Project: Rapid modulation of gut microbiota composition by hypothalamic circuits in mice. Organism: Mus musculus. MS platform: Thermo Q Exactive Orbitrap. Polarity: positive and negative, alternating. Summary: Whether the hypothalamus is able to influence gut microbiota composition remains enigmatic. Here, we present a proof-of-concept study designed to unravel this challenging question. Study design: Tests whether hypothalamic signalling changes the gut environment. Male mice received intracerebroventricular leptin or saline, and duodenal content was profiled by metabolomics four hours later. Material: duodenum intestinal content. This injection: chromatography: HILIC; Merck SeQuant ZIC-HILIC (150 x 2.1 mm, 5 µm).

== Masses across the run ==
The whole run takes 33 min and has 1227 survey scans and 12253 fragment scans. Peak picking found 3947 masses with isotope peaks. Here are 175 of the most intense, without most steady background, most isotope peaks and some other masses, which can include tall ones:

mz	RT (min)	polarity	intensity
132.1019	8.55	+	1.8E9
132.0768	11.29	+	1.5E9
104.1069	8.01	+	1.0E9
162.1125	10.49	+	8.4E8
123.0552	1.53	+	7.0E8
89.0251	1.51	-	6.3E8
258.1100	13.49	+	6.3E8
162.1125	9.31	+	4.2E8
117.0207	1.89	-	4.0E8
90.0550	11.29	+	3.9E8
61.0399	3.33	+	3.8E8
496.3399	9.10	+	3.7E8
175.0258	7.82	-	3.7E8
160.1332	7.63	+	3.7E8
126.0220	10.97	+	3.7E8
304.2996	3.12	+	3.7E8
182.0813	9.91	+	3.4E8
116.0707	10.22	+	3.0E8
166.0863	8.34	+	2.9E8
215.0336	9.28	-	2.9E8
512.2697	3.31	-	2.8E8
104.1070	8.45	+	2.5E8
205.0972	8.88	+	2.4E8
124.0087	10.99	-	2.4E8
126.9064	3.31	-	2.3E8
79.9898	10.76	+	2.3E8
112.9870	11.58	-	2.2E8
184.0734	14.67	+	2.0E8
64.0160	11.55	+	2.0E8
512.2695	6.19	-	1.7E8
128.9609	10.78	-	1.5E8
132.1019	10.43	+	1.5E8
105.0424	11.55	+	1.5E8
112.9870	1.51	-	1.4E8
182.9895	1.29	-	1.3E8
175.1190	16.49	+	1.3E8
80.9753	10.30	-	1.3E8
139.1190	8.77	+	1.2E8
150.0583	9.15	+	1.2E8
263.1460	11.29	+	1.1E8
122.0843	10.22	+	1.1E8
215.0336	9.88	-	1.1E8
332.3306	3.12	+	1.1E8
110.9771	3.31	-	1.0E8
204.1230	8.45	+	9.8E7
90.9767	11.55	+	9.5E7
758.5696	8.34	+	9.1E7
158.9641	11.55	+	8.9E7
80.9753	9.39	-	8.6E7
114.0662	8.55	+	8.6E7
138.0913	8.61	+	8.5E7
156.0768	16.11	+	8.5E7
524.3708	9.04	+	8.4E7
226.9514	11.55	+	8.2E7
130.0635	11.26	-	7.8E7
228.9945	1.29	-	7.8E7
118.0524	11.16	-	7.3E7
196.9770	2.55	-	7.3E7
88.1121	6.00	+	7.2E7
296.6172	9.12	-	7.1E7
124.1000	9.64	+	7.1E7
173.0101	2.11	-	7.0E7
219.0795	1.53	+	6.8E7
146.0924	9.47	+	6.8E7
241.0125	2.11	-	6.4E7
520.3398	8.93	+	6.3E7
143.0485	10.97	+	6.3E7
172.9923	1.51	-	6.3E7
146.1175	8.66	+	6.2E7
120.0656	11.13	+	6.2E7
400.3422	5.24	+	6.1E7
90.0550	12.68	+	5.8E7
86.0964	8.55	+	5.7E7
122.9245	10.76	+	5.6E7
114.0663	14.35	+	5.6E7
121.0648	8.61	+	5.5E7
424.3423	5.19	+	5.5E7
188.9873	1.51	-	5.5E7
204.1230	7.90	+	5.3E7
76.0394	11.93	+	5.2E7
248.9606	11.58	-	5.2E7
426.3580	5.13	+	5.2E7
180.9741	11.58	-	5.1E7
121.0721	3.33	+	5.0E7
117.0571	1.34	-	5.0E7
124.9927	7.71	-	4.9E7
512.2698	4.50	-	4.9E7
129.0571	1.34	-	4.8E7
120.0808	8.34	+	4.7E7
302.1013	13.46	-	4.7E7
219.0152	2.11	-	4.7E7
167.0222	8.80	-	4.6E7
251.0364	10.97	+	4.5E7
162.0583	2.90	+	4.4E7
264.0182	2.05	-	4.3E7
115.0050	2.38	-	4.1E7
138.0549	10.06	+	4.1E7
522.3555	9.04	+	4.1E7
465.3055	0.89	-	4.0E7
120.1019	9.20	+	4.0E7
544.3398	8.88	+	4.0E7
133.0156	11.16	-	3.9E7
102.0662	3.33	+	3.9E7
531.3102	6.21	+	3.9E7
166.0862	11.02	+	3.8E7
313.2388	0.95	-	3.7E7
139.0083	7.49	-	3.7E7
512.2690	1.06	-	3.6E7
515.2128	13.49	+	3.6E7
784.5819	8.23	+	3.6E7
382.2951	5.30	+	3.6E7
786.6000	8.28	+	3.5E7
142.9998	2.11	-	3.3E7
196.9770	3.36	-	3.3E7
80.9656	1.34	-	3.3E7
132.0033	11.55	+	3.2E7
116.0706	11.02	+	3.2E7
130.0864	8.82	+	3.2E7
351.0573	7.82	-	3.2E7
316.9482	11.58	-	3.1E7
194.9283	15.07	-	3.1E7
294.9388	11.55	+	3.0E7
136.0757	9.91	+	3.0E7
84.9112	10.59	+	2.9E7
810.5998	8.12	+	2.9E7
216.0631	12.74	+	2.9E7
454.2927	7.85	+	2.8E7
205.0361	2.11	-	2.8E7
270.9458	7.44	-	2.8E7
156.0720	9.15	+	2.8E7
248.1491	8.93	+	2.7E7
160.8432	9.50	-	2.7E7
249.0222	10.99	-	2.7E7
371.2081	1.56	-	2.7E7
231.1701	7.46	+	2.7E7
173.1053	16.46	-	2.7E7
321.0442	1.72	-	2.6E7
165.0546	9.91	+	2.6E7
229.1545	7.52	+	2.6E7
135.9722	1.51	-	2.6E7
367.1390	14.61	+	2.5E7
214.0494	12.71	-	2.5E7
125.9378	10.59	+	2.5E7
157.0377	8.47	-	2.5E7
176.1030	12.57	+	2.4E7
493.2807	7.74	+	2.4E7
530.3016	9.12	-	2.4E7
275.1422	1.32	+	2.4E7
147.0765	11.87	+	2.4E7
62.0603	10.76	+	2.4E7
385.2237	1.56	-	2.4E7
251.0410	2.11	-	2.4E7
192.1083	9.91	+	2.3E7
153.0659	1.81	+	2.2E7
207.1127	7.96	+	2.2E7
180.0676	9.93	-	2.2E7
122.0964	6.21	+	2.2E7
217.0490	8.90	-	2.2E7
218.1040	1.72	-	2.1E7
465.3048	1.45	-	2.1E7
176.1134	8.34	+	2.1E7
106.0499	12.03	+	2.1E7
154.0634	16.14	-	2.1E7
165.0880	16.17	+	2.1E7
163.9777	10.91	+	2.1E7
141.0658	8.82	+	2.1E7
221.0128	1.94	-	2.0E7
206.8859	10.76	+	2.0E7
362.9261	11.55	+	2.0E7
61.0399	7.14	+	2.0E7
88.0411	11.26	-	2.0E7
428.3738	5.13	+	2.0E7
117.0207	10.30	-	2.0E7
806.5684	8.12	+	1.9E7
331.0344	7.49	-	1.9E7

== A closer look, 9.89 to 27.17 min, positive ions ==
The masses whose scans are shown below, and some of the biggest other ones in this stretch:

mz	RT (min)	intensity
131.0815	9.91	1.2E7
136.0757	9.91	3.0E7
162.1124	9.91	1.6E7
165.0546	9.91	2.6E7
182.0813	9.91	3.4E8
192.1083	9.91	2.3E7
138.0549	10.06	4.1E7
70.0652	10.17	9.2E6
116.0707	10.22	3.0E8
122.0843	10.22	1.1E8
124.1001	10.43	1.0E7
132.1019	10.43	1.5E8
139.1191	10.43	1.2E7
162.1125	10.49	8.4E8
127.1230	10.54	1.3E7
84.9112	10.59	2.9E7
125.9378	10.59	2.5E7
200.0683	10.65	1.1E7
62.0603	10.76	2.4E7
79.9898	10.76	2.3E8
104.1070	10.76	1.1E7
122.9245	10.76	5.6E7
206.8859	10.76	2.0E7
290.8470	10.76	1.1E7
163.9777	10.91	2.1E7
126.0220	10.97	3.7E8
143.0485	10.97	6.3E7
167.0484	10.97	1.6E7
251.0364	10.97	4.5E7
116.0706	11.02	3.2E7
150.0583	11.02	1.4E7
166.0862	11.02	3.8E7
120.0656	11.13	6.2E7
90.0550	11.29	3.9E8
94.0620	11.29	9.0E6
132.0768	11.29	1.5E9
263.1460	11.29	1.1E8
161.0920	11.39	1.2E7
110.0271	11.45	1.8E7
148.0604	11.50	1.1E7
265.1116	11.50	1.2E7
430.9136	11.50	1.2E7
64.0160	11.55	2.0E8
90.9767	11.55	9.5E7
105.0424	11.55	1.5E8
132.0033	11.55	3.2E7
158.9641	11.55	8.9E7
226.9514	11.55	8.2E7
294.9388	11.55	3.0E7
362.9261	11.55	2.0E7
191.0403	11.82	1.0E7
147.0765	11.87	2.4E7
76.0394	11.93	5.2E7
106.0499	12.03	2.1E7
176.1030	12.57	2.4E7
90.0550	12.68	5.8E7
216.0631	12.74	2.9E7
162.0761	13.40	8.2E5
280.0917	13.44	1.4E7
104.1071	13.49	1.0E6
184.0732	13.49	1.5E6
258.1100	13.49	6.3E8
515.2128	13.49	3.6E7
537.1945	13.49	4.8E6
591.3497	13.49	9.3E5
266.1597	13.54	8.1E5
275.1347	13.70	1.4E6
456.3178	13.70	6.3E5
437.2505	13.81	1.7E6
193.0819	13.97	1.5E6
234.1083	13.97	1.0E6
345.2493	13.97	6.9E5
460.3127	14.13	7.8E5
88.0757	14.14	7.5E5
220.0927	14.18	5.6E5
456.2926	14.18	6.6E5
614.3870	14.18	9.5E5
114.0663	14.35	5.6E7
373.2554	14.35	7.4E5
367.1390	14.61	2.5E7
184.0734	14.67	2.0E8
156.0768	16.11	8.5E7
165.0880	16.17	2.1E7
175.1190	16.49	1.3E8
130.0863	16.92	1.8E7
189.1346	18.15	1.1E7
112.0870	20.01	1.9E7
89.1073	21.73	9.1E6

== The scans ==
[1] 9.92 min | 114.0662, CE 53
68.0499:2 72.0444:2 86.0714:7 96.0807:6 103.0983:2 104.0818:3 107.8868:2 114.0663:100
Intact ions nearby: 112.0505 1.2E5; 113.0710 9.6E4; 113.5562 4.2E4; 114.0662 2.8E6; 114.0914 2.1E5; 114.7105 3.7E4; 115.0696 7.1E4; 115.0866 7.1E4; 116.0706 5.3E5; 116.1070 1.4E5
Composition C4H8N3O+; not identified further.

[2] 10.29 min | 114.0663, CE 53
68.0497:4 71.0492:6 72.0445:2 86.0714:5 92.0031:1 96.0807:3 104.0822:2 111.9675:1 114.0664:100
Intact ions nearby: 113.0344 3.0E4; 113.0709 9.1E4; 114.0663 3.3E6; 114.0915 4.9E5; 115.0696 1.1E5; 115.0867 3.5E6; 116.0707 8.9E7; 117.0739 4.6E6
Likely formula C4H7N3O ([M+H]+, ion C4H8N3O+).

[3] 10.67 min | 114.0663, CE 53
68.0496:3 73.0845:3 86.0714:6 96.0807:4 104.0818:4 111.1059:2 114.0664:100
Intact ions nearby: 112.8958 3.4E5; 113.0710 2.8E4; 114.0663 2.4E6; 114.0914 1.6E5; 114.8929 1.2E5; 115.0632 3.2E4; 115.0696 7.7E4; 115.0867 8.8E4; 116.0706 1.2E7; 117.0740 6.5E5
Composition C4H8N3O+; not identified further. A better scan would help confirm this.

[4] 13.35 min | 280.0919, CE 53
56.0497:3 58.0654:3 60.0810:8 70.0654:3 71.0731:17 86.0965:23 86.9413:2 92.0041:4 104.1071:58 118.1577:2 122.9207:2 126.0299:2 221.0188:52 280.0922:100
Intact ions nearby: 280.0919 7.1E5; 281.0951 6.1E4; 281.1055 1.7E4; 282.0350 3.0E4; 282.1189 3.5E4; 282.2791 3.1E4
Putatively Glycero-3-phosphocholine (C8H20NO6P, [M+Na]+): C[N+](C)(C)CCOP(=O)([O-])OCC(O)CO A positional isomer or stereoisomer could give the same spectrum. Class: Glycerophospholipids.
Fragment ions:
  58.0654 C3H8N+ dimethyliminium
  60.0810 C3H10N+ protonated trimethylamine
  86.0965 C5H12N+
  104.1071 C5H14NO+ choline
  221.0188 C5H11NaO6P+ from *CCOP(=O)([O-])OCC(O)CO
  280.0922 precursor

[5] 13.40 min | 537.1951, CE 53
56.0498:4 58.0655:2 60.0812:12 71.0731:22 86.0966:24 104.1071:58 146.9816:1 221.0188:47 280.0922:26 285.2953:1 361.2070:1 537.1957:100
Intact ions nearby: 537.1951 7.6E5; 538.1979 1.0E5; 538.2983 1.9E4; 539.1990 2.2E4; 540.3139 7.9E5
Elutes with scan 4, and together they fit one molecule, C8H20NO6P, as [M+Na]+ there and [2M+Na]+ here. So this ion is probably C16H40N2NaO12P2+.
Fragment ions:
  56.0498 C3H6N+
  60.0812 C3H10N+
  86.0966 C5H12N+
  104.1071 C5H14NO+
  280.0922 C8H20NNaO6P+
  537.1957 precursor

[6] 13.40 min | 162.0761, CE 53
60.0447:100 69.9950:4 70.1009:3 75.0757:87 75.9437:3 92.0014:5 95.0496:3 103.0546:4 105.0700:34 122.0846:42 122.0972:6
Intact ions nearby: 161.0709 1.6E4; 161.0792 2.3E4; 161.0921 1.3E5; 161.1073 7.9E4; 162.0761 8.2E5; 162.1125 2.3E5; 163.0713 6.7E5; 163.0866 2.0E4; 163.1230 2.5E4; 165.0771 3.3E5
Likely formula C6H11NO4 ([M+H]+, ion C6H12NO4+). Much of the strong signal is not assigned to this ion.

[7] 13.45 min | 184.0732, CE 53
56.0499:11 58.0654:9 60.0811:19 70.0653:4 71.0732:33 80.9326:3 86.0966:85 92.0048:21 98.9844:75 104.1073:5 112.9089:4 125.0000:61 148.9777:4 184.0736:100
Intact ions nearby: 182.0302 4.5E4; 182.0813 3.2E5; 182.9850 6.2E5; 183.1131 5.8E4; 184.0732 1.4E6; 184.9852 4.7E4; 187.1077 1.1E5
Composition C5H15NO4P+; not identified further.
Fragment ions:
  56.0499 C3H6N+
  58.0654 C3H8N+
  60.0811 C3H10N+
  70.0653 C4H8N+
  86.0966 C5H12N+ (loss of H3PO4)
  98.9844 H4O4P+ (loss of C5H11N)
  104.1073 C5H14NO+ (loss of HPO3)
  125.0000 C2H6O4P+ (loss of C3H9N)
  184.0736 precursor

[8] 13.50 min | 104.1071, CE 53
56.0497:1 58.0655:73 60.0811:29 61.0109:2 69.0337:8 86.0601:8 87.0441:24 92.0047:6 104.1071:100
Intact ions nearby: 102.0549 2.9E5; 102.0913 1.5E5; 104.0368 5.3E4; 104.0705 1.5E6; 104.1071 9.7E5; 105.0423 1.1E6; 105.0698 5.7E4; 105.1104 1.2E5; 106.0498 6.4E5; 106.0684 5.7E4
[M]+ of C5H14NO: Choline, C[N+](C)(C)CCO. Class: Organonitrogen compounds.
Fragment ions:
  58.0655 C3H8N+ dimethyliminium
  60.0811 C3H10N+ protonated trimethylamine
  104.1071 precursor
Chance of each structure for C5H14NO [M]+:
  Choline, C[N+](C)(C)CCO, p=94%
  not listed, p=6%

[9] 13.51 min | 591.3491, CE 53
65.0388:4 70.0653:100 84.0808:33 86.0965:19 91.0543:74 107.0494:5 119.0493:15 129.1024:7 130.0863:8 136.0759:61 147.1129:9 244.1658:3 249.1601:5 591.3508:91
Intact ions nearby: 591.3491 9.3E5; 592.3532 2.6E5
Composition C29H47N6O7+; not identified further. Class: Polypeptides.
Fragment ions:
  70.0653 C4H8N+
  84.0808 C5H10N+
  86.0965 C5H12N+
  91.0543 C7H7+
  107.0494 C7H7O+
  119.0493 C8H7O+
  129.1024 C6H13N2O+
  130.0863 C6H12NO2+
  136.0759 C8H10NO+
  147.1129 C6H15N2O2+
  249.1601 C14H21N2O2+
  591.3508 precursor

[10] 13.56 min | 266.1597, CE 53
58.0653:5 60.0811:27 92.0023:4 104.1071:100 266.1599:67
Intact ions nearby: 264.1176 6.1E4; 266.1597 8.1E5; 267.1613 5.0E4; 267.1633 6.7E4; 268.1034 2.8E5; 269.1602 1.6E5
Composition C11H24NO6+; not identified further. Class: Organooxygen compounds.
Fragment ions:
  58.0653 C3H8N+
  60.0811 C3H10N+
  104.1071 C5H14NO+
  266.1599 precursor

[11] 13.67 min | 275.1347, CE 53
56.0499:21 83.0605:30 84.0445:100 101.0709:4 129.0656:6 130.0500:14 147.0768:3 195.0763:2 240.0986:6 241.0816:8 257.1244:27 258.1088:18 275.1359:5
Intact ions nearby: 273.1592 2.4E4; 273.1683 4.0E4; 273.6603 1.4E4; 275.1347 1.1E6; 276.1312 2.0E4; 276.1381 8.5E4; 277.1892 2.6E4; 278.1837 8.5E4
Likely formula C10H18N4O5 ([M+H]+, ion C10H19N4O5+). Class: Carboxylic acids and derivatives.
Fragment ions:
  56.0499 C3H6N+
  83.0605 C4H7N2+
  84.0445 C4H6NO+
  129.0656 C5H9N2O2+
  130.0500 C5H8NO3+
  240.0986 C10H14N3O4+ (loss of H2O + NH3)
  257.1244 C10H17N4O4+ (loss of H2O)
  258.1088 C10H16N3O5+ (loss of NH3)
  275.1359 precursor
Chance of each structure for C10H18N4O5 [M+H]+:
  H-Gln-Gln-OH, NC(=O)CCC(N)C(=O)NC(CCC(N)=O)C(=O)O, p=18%
  Glutaminyl-Gamma-glutamate, NC(=O)CCC(N)C(=O)NC(=O)CCC(N)C(=O)O, p=3%
  not listed, p=79%

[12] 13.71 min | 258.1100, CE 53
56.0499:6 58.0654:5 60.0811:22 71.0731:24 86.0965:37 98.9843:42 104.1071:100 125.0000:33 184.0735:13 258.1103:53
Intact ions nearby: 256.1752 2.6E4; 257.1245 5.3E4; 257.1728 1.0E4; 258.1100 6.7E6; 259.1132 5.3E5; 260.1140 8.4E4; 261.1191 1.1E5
This mass peaks at the same time as that of scan 4, and together they fit one molecule, C8H20NO6P, as [M+Na]+ there and [M+H]+ here. Without that clue: C8H21NO6P, seen as [M]+. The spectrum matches Glycero-3-phosphocholine, C[N+](C)(C)CCOP(=O)(O)OCC(O)CO (MSI level 2). Class: Glycerophospholipids.
Fragment ions:
  56.0499 C3H6N+
  58.0654 C3H8N+ dimethyliminium
  60.0811 C3H10N+ protonated trimethylamine
  86.0965 C5H12N+
  98.9843 H4O4P+
  104.1071 C5H14NO+ choline
  125.0000 C2H6O4P+
  184.0735 C5H15NO4P+ phosphocholine head group
  258.1103 precursor

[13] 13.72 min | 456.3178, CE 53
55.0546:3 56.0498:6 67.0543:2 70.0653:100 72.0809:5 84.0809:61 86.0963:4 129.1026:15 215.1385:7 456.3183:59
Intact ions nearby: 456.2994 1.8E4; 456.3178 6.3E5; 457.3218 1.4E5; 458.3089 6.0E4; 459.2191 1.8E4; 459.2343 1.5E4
Composition C22H42N5O5+; not identified further.
Fragment ions:
  56.0498 C3H6N+
  70.0653 C4H8N+
  72.0809 C4H10N+
  84.0809 C5H10N+
  129.1026 C6H13N2O+
  215.1385 C10H19N2O3+
  456.3183 precursor

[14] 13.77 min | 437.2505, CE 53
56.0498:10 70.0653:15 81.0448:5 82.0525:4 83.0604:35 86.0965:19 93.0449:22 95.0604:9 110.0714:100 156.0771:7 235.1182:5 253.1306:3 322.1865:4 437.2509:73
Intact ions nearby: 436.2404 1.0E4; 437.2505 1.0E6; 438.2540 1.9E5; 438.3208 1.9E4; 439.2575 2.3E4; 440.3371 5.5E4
Likely formula C20H32N6O5 ([M+H]+, ion C20H33N6O5+). Class: Polypeptides.
Fragment ions:
  56.0498 C3H6N+
  70.0653 C4H8N+
  81.0448 C4H5N2+
  83.0604 C4H7N2+
  86.0965 C5H12N+
  93.0449 C5H5N2+
  95.0604 C5H7N2+
  110.0714 C5H8N3+
  156.0771 C6H10N3O2+
  437.2509 precursor
Chance of each structure for C20H32N6O5 [M+H]+:
  CC(C)CC(N)C(=O)NC(C)C(=O)NC(Cc1cnc[nH]1)C(=O)N1CCCC1C(=O)O (in silico), p=9%
  CCC(C)C(N)C(=O)NC(C)C(=O)NC(Cc1cnc[nH]1)C(=O)N1CCCC1C(=O)O (in silico), p=4%
  not listed, p=87%

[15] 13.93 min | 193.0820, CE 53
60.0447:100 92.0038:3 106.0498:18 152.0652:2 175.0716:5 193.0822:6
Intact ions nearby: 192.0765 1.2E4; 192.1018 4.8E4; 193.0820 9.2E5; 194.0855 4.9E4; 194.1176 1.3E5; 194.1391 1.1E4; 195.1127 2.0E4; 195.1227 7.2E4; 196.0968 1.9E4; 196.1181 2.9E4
Composition C6H13N2O5+; not identified further. Class: Carboxylic acids and derivatives. May be an in-source fragment.
Fragment ions:
  60.0447 C2H6NO+
  106.0498 C3H8NO3+ (loss of C3H5NO2)
  175.0716 C6H11N2O4+ (loss of H2O)
  193.0822 precursor

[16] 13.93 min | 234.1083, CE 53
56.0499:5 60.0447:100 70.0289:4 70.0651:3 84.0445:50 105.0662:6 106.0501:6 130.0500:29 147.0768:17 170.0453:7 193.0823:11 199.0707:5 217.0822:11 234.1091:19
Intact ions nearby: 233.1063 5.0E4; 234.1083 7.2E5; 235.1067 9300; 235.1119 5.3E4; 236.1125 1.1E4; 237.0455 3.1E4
Likely formula C8H15N3O5 ([M+H]+, ion C8H16N3O5+). Class: Carboxylic acids and derivatives.
Fragment ions:
  56.0499 C3H6N+
  60.0447 C2H6NO+
  70.0289 C3H4NO+
  84.0445 C4H6NO+
  105.0662 C3H9N2O2+
  106.0501 C3H8NO3+
  130.0500 C5H8NO3+
  147.0768 C5H11N2O3+ (loss of C3H5NO2)
  170.0453 C7H8NO4+
  193.0823 C6H13N2O5+ (loss of C2H3N)
  199.0707 C8H11N2O4+ (loss of H2O + NH3)
  217.0822 C8H13N2O5+ (loss of NH3)
  234.1091 precursor
Chance of each structure for C8H15N3O5 [M+H]+:
  Ser-Gln, NC(=O)CCC(NC(=O)C(N)CO)C(=O)O, p=31%
  Serinyl-Gamma-glutamate, NC(CCC(=O)NC(=O)C(N)CO)C(=O)O, p=4%
  not listed, p=65%

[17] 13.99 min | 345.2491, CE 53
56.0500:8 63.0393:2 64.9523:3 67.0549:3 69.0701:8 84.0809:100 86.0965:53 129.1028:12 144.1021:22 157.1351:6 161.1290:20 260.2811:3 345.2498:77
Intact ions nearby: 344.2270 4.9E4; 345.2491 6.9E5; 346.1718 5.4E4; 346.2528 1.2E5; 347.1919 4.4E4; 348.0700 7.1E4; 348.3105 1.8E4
Likely formula C16H32N4O4 ([M+H]+, ion C16H33N4O4+). Class: Polypeptides.
Fragment ions:
  56.0500 C3H6N+
  69.0701 C5H9+
  84.0809 C5H10N+
  86.0965 C5H12N+
  129.1028 C6H13N2O+
  144.1021 C7H14NO2+
  161.1290 C7H17N2O2+
  345.2498 precursor

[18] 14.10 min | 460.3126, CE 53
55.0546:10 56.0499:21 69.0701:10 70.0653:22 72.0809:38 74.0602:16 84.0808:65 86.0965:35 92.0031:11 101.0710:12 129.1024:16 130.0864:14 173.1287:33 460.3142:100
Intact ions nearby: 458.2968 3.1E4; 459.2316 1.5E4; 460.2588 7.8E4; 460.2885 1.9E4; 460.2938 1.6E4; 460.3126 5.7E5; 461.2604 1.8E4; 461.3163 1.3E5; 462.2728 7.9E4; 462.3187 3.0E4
Likely formula C21H41N5O6 ([M+H]+, ion C21H42N5O6+). Class: Polypeptides.
Fragment ions:
  55.0546 C4H7+
  56.0499 C3H6N+
  69.0701 C5H9+
  70.0653 C4H8N+
  72.0809 C4H10N+
  74.0602 C3H8NO+
  84.0808 C5H10N+
  86.0965 C5H12N+
  101.0710 C4H9N2O+
  129.1024 C6H13N2O+
  130.0864 C6H12NO2+
  173.1287 C8H17N2O2+
  460.3142 precursor

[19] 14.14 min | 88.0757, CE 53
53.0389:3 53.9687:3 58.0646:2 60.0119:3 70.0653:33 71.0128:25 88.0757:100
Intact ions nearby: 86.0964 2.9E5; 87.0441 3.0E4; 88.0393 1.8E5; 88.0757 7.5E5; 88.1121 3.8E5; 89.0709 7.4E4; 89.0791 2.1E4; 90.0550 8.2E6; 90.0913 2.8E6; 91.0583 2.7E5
Likely formula C4H9NO ([M+H]+, ion C4H10NO+).
Fragment ions:
  53.0389 C4H5+ (loss of H2O + NH3)
  58.0646 C3H8N+ (loss of CH2O)
  70.0653 C4H8N+ (loss of H2O)
  88.0757 precursor
Chance of each structure for C4H9NO [M+H]+:
  2-(1-Aziridinyl)ethanol, OCCN1CC1, p=15%
  pyrrolidin-3-ol, OC1CCNC1, p=6%
  Morpholine, C1COCCN1, p=6%
  3-aminobutan-2-one, CC(=O)C(C)N, p=4%
  not listed, p=69%

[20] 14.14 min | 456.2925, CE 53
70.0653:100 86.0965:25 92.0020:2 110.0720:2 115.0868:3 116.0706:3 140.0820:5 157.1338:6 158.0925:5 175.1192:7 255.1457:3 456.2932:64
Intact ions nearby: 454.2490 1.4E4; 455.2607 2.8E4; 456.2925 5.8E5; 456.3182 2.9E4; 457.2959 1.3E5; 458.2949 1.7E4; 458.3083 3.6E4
Likely formula C20H37N7O5 ([M+H]+, ion C20H38N7O5+). Class: Polypeptides.
Fragment ions:
  70.0653 C4H8N+
  86.0965 C5H12N+
  140.0820 C6H10N3O+
  157.1338 C8H17N2O+
  158.0925 C6H12N3O2+
  175.1192 C6H15N4O2+
  456.2932 precursor

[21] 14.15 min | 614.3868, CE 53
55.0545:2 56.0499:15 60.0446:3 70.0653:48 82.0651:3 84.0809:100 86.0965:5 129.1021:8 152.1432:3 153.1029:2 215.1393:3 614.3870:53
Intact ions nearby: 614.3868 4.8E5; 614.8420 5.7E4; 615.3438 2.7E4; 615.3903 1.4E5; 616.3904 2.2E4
Composition C28H52N7O8+; not identified further. Class: Polypeptides.
Fragment ions:
  56.0499 C3H6N+
  70.0653 C4H8N+
  84.0809 C5H10N+
  86.0965 C5H12N+
  129.1021 C6H13N2O+
  614.3870 precursor

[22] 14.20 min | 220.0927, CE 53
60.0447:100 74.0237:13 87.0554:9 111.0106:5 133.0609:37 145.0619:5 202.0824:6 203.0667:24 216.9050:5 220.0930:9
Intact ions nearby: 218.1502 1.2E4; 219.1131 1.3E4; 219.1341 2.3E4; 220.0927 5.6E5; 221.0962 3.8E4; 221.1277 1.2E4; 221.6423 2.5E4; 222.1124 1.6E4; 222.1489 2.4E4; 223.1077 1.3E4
Likely formula C7H13N3O5 ([M+H]+, ion C7H14N3O5+). Class: Carboxylic acids and derivatives.
Fragment ions:
  60.0447 C2H6NO+
  74.0237 C2H4NO2+
  87.0554 C3H7N2O+
  133.0609 C4H9N2O3+ (loss of C3H5NO2)
  145.0619 C5H9N2O3+ (loss of C2H5NO2)
  202.0824 C7H12N3O4+ (loss of H2O)
  203.0667 C7H11N2O5+ (loss of NH3)
  220.0930 precursor
Chance of each structure for C7H13N3O5 [M+H]+:
  Ser-Asn, NC(=O)CC(NC(=O)C(N)CO)C(=O)O, p=48%
  not listed, p=52%

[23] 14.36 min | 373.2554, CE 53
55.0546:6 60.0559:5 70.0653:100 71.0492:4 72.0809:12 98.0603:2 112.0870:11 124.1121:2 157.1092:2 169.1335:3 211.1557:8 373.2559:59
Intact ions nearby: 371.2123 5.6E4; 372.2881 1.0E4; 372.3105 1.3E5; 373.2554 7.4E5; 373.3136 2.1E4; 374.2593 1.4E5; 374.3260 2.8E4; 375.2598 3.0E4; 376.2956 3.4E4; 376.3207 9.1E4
Likely formula C16H32N6O4 ([M+H]+, ion C16H33N6O4+).
Fragment ions:
  55.0546 C4H7+
  70.0653 C4H8N+
  72.0809 C4H10N+
  112.0870 C5H10N3+
  211.1557 C10H19N4O+
  373.2559 precursor
Chance of each structure for C16H32N6O4 [M+H]+:
  Arg-Val-Val, CC(C)C(NC(=O)C(NC(=O)C(N)CCCN=C(N)N)C(C)C)C(=O)O, p=50%
  not listed, p=50%

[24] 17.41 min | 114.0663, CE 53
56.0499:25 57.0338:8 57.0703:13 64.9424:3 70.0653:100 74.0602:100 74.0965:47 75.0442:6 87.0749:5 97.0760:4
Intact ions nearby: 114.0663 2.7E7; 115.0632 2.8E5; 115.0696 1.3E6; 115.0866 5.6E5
Composition C4H8N3O+; not identified further. A better scan would help confirm this.

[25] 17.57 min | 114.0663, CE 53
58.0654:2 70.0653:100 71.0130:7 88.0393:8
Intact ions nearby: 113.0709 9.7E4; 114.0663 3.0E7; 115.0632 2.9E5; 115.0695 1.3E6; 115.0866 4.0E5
Likely formula C4H7N3O ([M+H]+, ion C4H8N3O+).

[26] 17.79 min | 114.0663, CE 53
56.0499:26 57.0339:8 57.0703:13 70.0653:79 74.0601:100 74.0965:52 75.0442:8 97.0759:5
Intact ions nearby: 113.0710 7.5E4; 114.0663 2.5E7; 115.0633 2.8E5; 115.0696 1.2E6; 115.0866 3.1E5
Composition C4H8N3O+; not identified further. A better scan would help confirm this.

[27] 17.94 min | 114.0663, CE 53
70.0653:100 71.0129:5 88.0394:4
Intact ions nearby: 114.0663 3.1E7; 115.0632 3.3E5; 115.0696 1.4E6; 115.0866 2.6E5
Likely formula C4H7N3O ([M+H]+, ion C4H8N3O+).

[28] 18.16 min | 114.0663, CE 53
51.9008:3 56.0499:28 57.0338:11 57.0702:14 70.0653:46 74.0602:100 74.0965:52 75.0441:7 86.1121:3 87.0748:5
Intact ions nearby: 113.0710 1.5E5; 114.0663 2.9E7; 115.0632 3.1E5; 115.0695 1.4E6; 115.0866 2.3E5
Composition C4H8N3O+; not identified further. A better scan would help confirm this.
Fragment ions:
  56.0499 C3H6N+ (loss of CH2N2O)
  57.0338 C3H5O+ (loss of CH3N3)
  74.0602 C3H8NO+ (loss of CN2)

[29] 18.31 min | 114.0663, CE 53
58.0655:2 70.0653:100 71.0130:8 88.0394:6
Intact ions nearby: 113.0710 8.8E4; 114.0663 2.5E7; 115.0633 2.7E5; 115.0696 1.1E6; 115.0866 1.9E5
Likely formula C4H7N3O ([M+H]+, ion C4H8N3O+).

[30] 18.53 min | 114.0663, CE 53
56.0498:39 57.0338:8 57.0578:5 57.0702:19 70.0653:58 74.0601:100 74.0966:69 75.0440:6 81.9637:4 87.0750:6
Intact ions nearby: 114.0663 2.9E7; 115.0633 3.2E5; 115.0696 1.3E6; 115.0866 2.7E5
Composition C4H8N3O+; not identified further. A better scan would help confirm this.

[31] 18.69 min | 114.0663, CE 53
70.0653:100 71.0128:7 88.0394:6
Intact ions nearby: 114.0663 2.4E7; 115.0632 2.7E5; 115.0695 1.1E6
Likely formula C4H7N3O ([M+H]+, ion C4H8N3O+).

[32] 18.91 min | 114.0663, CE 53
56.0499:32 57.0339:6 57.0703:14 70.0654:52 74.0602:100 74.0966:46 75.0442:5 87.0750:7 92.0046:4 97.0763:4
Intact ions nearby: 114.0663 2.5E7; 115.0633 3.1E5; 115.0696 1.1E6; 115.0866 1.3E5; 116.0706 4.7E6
Composition C4H8N3O+; not identified further. A better scan would help confirm this.
Fragment ions:
  56.0499 C3H6N+ (loss of CH2N2O)
  57.0339 C3H5O+ (loss of CH3N3)
  74.0602 C3H8NO+ (loss of CN2)

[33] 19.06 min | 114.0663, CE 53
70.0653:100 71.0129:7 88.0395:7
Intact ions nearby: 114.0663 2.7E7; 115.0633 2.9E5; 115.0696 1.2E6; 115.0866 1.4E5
Likely formula C4H7N3O ([M+H]+, ion C4H8N3O+).

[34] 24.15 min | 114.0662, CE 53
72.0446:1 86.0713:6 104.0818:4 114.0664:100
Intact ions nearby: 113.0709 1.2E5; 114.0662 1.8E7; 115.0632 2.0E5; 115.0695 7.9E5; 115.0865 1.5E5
[M+H]+ of C4H7N3O, probably Creatinine, CN1CC(=O)NC1=N.
Fragment ions:
  72.0446 C3H6NO+ (loss of CH2N2)
  86.0713 C3H8N3+ (loss of CO)
  114.0664 precursor
Chance of each structure:
  Creatinine, CN1CC(=O)NC1=N as [M+H]+, p=71%
  Creatine, CN(CC(=O)O)C(=N)N as [M+H-H2O]+, p=5%
  not listed, p=24%

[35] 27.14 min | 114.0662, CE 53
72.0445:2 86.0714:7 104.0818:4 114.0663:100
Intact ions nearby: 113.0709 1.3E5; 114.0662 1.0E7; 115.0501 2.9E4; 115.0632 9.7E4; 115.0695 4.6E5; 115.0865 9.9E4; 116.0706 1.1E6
[M+H]+ of C4H7N3O, probably Creatinine, CN1CC(=O)NC1=N.
Fragment ions:
  72.0445 C3H6NO+ (loss of CH2N2)
  86.0714 C3H8N3+ (loss of CO)
  114.0663 precursor
Chance of each structure:
  Creatinine, CN1CC(=O)NC1=N as [M+H]+, p=71%
  Creatine, CN(CC(=O)O)C(=N)N as [M+H-H2O]+, p=5%
  not listed, p=24%

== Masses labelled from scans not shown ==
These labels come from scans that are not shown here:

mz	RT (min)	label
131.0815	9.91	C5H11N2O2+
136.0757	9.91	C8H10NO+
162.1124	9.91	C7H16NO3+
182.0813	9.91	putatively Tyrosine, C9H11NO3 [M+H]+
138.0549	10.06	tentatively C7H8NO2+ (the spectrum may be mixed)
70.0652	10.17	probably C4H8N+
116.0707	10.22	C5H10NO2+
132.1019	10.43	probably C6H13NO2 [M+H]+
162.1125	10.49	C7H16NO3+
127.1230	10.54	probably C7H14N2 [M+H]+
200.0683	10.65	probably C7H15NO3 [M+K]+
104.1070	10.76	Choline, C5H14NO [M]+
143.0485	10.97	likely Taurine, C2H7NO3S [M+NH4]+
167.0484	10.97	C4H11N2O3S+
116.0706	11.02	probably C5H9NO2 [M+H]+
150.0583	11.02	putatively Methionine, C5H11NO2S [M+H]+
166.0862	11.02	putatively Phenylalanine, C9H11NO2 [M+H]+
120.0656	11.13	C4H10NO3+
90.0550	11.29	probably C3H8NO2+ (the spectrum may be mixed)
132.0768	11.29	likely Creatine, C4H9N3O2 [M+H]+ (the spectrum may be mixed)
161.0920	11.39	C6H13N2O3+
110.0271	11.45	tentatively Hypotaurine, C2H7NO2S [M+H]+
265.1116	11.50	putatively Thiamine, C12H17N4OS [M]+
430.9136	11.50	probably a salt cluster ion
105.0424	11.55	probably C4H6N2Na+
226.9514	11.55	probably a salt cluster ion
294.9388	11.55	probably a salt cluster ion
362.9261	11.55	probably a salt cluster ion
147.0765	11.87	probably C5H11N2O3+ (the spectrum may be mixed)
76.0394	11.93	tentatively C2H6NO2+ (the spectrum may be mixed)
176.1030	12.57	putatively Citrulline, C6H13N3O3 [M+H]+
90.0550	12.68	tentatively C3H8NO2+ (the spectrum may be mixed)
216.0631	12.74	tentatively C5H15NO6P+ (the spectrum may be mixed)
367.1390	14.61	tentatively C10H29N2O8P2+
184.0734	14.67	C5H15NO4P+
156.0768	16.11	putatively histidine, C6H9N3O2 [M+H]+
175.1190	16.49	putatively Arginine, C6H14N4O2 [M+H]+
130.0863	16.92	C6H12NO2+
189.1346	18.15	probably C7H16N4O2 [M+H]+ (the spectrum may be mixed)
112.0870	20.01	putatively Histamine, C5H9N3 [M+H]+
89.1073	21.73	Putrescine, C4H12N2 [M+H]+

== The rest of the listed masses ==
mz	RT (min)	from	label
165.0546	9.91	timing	probably [M+H-NH3]+ of the molecule that gives 182.0813 (putatively Tyrosine)
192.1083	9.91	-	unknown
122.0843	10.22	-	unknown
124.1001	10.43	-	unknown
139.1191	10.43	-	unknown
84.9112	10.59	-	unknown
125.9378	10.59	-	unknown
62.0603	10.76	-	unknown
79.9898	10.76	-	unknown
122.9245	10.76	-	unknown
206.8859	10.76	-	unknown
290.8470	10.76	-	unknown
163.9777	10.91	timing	probably [M+K]+ of the molecule that gives 143.0485 (likely Taurine)
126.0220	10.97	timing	probably [M+H]+ of the molecule that gives 143.0485 (likely Taurine)
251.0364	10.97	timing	probably [2M+H]+ of the molecule that gives 143.0485 (likely Taurine)
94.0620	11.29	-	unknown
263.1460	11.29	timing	probably [2M+H]+ of the molecule that gives 132.0768 (likely Creatine)
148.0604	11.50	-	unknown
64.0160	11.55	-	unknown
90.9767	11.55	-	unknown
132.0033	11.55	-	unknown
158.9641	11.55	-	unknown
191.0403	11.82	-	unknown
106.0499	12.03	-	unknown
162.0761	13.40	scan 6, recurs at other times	probably C6H11NO4 [M+H]+ (the spectrum may be mixed) (perhaps background, or a peak's tail)
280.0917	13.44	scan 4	putatively Glycero-3-phosphocholine, C8H20NO6P [M+Na]+
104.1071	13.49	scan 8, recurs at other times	Choline, C5H14NO [M]+ (perhaps background, or a peak's tail)
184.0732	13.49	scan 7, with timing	C5H15NO4P+, probably an in-source fragment of the molecule that gives 258.1100 (putatively Glycero-3-phosphocholine)
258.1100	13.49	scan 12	putatively Glycero-3-phosphocholine, C8H21NO6P [M]+
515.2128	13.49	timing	probably [2M+H]+ of the molecule that gives 280.0917 (putatively Glycero-3-phosphocholine)
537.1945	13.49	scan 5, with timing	probably [2M+Na]+ of the molecule that gives 280.0917 (putatively Glycero-3-phosphocholine)
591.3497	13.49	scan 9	C29H47N6O7+
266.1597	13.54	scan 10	C11H24NO6+
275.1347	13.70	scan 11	probably C10H18N4O5 [M+H]+
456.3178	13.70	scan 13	C22H42N5O5+
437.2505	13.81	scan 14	probably C20H32N6O5 [M+H]+
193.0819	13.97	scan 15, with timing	C6H13N2O5+, probably an in-source fragment of the molecule that gives 234.1083 (C8H15N3O5)
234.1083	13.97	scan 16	probably C8H15N3O5 [M+H]+
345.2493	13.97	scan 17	probably C16H32N4O4 [M+H]+
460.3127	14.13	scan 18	probably C21H41N5O6 [M+H]+
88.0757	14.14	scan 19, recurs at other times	probably C4H9NO [M+H]+ (perhaps background, or a peak's tail)
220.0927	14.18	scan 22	probably C7H13N3O5 [M+H]+
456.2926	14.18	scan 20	probably C20H37N7O5 [M+H]+
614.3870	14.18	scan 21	C28H52N7O8+
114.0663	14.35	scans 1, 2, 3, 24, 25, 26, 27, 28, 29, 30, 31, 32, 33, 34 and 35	likely Creatinine, C4H7N3O [M+H]+
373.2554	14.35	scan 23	probably C16H32N6O4 [M+H]+
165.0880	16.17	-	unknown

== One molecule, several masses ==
- At 9.91 min, 2 masses probably come from one molecule, putatively Tyrosine (C9H11NO3): 182.0813 [M+H]+ and 165.0546 [M+H-NH3]+.
- At 10.97 min, 4 masses probably come from one molecule, likely Taurine (C2H7NO3S): 143.0485 [M+NH4]+, 126.0220 [M+H]+, 163.9777 [M+K]+ and 251.0364 [2M+H]+.
- At 11.29 min, 2 masses probably come from one molecule, likely Creatine (C4H9N3O2): 132.0768 [M+H]+ and 263.1460 [2M+H]+.
- At 13.44 min, 3 masses probably come from one molecule, putatively Glycero-3-phosphocholine (C8H20NO6P): 280.0917 [M+Na]+, 515.2128 [2M+H]+ and 537.1945 [2M+Na]+.
- At 13.49 min, 2 masses probably come from one molecule, putatively Glycero-3-phosphocholine (C8H21NO6P): 258.1100 [M]+ and 184.0732 fragment.
- At 13.97 min, 2 masses probably come from one molecule, C8H15N3O5: 234.1083 [M+H]+ and 193.0819 fragment.